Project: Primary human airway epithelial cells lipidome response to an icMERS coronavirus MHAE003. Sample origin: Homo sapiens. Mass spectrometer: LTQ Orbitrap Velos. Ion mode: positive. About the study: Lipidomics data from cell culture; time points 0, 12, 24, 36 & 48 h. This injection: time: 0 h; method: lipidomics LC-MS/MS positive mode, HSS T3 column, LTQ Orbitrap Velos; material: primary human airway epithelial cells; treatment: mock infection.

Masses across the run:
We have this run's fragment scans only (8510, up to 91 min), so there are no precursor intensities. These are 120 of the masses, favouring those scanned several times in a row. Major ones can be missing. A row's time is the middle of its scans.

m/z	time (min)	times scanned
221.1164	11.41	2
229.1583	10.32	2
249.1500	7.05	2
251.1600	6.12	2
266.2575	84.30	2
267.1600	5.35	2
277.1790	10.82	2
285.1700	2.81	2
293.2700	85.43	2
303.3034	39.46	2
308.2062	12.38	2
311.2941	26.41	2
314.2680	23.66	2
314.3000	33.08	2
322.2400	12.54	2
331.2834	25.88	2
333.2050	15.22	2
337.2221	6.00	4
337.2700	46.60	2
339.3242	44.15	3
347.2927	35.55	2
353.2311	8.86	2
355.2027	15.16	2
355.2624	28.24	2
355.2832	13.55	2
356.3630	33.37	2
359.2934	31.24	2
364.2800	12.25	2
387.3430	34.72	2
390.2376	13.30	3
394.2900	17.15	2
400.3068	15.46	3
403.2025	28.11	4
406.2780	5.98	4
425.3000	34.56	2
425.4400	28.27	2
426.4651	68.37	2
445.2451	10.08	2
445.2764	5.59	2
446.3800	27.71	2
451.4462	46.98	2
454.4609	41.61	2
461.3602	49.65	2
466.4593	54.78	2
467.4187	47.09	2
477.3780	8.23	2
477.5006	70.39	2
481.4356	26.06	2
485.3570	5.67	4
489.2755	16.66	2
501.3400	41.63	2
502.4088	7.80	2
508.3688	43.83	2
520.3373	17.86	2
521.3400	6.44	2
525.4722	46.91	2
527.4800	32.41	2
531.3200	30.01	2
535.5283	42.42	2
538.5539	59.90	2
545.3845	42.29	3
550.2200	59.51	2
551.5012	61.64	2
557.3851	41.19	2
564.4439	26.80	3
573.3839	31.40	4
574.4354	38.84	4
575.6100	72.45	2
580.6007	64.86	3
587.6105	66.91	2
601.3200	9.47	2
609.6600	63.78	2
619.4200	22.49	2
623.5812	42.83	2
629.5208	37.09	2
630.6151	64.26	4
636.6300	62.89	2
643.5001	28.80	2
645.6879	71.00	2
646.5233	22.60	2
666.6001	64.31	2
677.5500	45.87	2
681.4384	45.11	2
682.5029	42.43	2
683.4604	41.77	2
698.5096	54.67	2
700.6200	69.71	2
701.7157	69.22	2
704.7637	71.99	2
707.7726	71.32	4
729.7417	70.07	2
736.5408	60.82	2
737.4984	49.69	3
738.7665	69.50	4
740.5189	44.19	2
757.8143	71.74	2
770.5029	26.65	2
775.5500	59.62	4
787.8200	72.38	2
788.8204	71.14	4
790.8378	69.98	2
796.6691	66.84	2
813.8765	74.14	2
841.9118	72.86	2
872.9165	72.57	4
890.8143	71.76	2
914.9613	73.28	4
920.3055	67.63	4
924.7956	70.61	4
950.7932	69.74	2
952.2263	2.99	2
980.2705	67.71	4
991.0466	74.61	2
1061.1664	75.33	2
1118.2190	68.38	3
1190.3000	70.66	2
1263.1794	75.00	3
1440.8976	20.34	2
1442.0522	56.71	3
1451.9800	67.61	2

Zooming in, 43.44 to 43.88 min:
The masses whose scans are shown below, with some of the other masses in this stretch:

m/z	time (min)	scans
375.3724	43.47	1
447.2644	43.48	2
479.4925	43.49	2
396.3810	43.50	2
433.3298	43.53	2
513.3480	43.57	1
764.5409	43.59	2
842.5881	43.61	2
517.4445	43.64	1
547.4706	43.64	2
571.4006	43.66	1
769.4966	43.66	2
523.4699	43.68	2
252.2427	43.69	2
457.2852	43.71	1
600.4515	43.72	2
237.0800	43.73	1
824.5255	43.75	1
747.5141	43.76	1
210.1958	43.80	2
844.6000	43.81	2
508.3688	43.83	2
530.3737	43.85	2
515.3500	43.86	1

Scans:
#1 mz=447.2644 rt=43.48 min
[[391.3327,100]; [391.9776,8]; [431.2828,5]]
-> Tentative composition C26H40O4P+. This scan alone may not settle the call. Some main peaks are unassigned, so the spectrum may be mixed.

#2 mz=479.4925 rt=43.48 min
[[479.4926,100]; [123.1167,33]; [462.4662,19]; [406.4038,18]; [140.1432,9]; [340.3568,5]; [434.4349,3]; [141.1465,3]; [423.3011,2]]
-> Likely formula C31H62N2O ([M+H]+, ion C31H63N2O+). Estimated probability 0.98.
Structure candidates for C31H62N2O [M+H]+, most likely first: 22% CCCCCCCCCCCCCCCCCCCCCC(=O)NC1CC(C)(C)NC(C)(C)C1 (in silico) | 78% not listed
Fragment ions: 479.4926: C31H63N2O+ (precursor) | 462.4662: C31H60NO+ loss of NH3 | 434.4349: C29H56NO+ loss of C2H7N | 406.4038: C27H52NO+ loss of C4H11N | 340.3568: C22H46NO+ | 140.1432: C9H18N+ | 123.1167: C9H15+

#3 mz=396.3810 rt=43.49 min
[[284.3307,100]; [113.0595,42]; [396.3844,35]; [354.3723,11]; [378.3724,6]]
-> Tentative composition C25H50NO2+. Estimated probability 0.69.
Fragment ions: 396.3844: C25H50NO2+ (precursor) | 378.3724: C25H48NO+ loss of H2O | 354.3723: C23H48NO+ loss of C2H2O | 284.3307: C19H42N+ | 113.0595: C6H9O2+

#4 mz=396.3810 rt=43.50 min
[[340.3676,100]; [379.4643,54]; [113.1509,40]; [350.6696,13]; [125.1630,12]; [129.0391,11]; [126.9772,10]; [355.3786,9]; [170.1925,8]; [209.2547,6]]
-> The ion is C25H50NO2+. This scan alone may not settle the call. Some main peaks are unassigned, so the spectrum may be mixed.

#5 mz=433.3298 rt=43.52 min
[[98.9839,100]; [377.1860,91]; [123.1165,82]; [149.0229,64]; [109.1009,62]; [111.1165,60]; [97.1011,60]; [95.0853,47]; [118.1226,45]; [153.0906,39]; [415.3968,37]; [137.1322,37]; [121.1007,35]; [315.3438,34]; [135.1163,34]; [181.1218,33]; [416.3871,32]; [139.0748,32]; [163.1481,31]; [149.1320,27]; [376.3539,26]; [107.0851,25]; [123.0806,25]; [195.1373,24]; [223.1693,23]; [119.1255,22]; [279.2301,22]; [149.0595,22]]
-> Tentative composition C27H45O4+. Estimated probability 0.76.
Fragment ions: 279.2301: C18H31O2+ | 223.1693: C14H23O2+ | 195.1373: C12H19O2+ | 181.1218: C11H17O2+ | 163.1481: C12H19+ | 153.0906: C9H13O2+ | 149.1320: C11H17+ | 149.0595: C9H9O2+ | 149.0229: C8H5O3+ | 139.0748: C8H11O2+ | 137.1322: C10H17+ | 135.1163: C10H15+ | 123.1165: C9H15+ | 123.0806: C8H11O+ | 121.1007: C9H13+ | 111.1165: C8H15+ | 109.1009: C8H13+ | 107.0851: C8H11+ | 97.1011: C7H13+ | 95.0853: C7H11+

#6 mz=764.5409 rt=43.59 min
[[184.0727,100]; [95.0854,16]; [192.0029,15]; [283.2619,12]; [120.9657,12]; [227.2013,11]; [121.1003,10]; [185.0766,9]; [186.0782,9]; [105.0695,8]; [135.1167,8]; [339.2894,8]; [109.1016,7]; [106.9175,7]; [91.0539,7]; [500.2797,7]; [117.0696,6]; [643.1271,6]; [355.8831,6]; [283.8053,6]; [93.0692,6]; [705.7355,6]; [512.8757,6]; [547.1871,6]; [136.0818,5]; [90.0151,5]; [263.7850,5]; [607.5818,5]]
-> Tentative composition C40H79NO10P+. Estimated probability 0.82. Likely class: Glycerophospholipids.
Fragment ions: 339.2894: C21H39O3+ | 283.2619: C18H35O2+ | 227.2013: C14H27O2+ | 184.0727: C5H15NO4P+ | 135.1167: C10H15+ | 121.1003: C9H13+ | 117.0696: C9H9+ | 109.1016: C8H13+ | 105.0695: C8H9+ | 95.0854: C7H11+ | 93.0692: C7H9+ | 91.0539: C7H7+

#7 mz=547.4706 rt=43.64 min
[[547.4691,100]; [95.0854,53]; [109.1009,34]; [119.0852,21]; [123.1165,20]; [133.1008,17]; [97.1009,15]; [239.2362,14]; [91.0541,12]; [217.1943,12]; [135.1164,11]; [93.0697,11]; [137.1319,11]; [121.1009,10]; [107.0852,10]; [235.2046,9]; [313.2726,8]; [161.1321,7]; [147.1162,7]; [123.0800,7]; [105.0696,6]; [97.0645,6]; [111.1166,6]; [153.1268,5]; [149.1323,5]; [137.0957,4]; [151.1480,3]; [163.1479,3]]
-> Tentative composition C35H63O4+.
Fragment ions: 547.4691: C35H63O4+ (precursor) | 313.2726: C19H37O3+ | 239.2362: C16H31O+ | 235.2046: C16H27O+ | 217.1943: C16H25+ | 163.1479: C12H19+ | 161.1321: C12H17+ | 153.1268: C10H17O+ | 151.1480: C11H19+ | 149.1323: C11H17+ | 147.1162: C11H15+ | 137.1319: C10H17+ | 137.0957: C9H13O+ | 135.1164: C10H15+ | 133.1008: C10H13+ | 123.1165: C9H15+ | 123.0800: C8H11O+ | 121.1009: C9H13+ | 119.0852: C9H11+ | 111.1166: C8H15+ | 109.1009: C8H13+ | 107.0852: C8H11+ | 105.0696: C8H9+ | 97.1009: C7H13+ | 97.0645: C6H9O+ | 95.0854: C7H11+ | 93.0697: C7H9+ | 91.0541: C7H7+

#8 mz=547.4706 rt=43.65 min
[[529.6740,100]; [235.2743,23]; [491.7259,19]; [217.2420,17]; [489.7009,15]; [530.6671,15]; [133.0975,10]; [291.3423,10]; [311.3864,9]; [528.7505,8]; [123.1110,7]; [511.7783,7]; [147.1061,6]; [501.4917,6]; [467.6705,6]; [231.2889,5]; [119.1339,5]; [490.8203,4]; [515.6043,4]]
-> The ion is C35H63O4+. This scan alone may not settle the call. Some main peaks are unassigned, so the spectrum may be mixed.

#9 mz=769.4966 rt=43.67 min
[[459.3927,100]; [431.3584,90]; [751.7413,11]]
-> Tentative composition C40H75NaO10P+. Another ion of the same compound would help confirm this.

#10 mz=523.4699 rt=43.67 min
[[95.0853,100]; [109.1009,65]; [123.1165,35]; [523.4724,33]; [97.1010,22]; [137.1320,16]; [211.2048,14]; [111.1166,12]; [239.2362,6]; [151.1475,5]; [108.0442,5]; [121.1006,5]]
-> Tentative composition C33H63O4+.
Fragment ions: 523.4724: C33H63O4+ (precursor) | 239.2362: C16H31O+ | 211.2048: C14H27O+ | 151.1475: C11H19+ | 137.1320: C10H17+ | 123.1165: C9H15+ | 121.1006: C9H13+ | 111.1166: C8H15+ | 109.1009: C8H13+ | 97.1010: C7H13+ | 95.0853: C7H11+

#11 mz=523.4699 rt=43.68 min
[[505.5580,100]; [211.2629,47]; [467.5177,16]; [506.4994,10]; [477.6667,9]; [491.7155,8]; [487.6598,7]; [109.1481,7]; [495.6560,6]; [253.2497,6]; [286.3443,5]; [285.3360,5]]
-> The ion is C33H63O4+. This scan alone may not settle the call.

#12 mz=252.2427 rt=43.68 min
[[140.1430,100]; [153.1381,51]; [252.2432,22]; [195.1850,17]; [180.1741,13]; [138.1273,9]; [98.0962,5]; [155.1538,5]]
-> Likely formula C15H29N3 ([M+H]+, ion C15H30N3+). Estimated probability 0.98.
Fragment ions: 252.2432: C15H30N3+ (precursor) | 195.1850: C12H23N2+ loss of C3H7N | 180.1741: C12H22N+ loss of C3H8N2 | 155.1538: C9H19N2+ loss of C6H11N | 153.1381: C9H17N2+ loss of C6H13N | 140.1430: C9H18N+ | 138.1273: C9H16N+ | 98.0962: C6H12N+

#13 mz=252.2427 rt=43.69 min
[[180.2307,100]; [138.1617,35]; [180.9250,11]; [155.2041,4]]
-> The ion is C15H30N3+. This scan alone may not settle the call. Some main peaks are unassigned, so the spectrum may be mixed.

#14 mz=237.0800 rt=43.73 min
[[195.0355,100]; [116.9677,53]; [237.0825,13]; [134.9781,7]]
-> Likely inorganic or metal-containing ion. Estimated probability 0.93.

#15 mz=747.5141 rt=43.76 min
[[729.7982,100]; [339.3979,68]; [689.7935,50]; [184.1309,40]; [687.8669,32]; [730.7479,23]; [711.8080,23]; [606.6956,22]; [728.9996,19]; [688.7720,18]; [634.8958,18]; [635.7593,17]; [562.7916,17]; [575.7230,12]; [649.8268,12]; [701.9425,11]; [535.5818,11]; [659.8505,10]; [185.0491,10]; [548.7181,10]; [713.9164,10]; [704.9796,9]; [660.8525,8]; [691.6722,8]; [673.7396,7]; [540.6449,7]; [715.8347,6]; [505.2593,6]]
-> Tentative composition C40H76O10P+. Another ion of the same compound would help confirm this. Some main peaks are unassigned, so the spectrum may be mixed.

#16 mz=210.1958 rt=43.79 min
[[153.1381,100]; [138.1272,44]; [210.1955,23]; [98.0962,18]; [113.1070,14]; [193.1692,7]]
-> Likely formula C12H23N3 ([M+H]+, ion C12H24N3+). Estimated probability 0.85.
Fragment ions: 210.1955: C12H24N3+ (precursor) | 193.1692: C12H21N2+ loss of NH3 | 153.1381: C9H17N2+ loss of C3H7N | 138.1272: C9H16N+ loss of C3H8N2 | 113.1070: C6H13N2+ loss of C6H11N | 98.0962: C6H12N+

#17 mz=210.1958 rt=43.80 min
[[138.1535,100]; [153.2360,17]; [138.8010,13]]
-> The ion is C12H24N3+. This scan alone may not settle the call. Some main peaks are unassigned, so the spectrum may be mixed.

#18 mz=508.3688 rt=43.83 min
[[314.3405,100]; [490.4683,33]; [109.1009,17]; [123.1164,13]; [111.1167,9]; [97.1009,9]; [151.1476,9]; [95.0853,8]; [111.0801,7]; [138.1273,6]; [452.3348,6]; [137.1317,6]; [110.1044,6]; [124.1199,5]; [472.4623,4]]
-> Low-mass fragments fit 151.1476 C11H19+, 138.1273 C9H16N+, 137.1317 C10H17+, 123.1164 C9H15+, 111.1167 C8H15+, 109.1009 C8H13+, 97.1009 C7H13+, 95.0853 C7H11+. No formula scored well. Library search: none.

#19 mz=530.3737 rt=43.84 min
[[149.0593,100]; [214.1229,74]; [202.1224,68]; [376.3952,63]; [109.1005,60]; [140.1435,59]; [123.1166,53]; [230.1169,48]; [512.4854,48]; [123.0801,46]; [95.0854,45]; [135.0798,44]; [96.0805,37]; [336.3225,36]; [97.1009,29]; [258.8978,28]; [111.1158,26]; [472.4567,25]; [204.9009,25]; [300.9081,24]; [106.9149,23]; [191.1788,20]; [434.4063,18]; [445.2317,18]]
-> Low-mass fragments fit 140.1435 C9H18N+, 123.1166 C9H15+, 111.1158 C8H15+, 109.1005 C8H13+, 97.1009 C7H13+, 96.0805 C6H10N+, 95.0854 C7H11+. No formula scored well. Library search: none.

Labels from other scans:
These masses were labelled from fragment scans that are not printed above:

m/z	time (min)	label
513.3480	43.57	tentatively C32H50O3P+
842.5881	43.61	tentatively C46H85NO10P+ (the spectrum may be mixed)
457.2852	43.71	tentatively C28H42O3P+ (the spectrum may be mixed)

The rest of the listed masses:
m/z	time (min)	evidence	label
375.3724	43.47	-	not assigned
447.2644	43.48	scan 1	tentatively C26H40O4P+ (the spectrum may be mixed)
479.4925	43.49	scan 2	probably C31H62N2O [M+H]+
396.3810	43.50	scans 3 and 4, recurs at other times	tentatively C25H50NO2+ (perhaps background, or a peak's tail)
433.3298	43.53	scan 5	tentatively C27H45O4+
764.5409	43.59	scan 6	tentatively C40H79NO10P+
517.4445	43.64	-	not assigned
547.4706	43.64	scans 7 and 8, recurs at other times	tentatively C35H63O4+ (perhaps background, or a peak's tail)
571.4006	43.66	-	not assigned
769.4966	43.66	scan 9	tentatively C40H75NaO10P+
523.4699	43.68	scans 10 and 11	tentatively C33H63O4+
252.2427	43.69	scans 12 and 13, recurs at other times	probably C15H29N3 [M+H]+ (perhaps background, or a peak's tail)
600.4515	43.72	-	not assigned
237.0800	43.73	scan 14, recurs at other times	probably an inorganic or metal-containing ion (perhaps background, or a peak's tail)
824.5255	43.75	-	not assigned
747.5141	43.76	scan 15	tentatively C40H76O10P+ (the spectrum may be mixed)
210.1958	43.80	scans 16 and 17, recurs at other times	probably C12H23N3 [M+H]+ (perhaps background, or a peak's tail)
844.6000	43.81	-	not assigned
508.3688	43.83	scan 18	not assigned
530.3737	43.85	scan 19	not assigned
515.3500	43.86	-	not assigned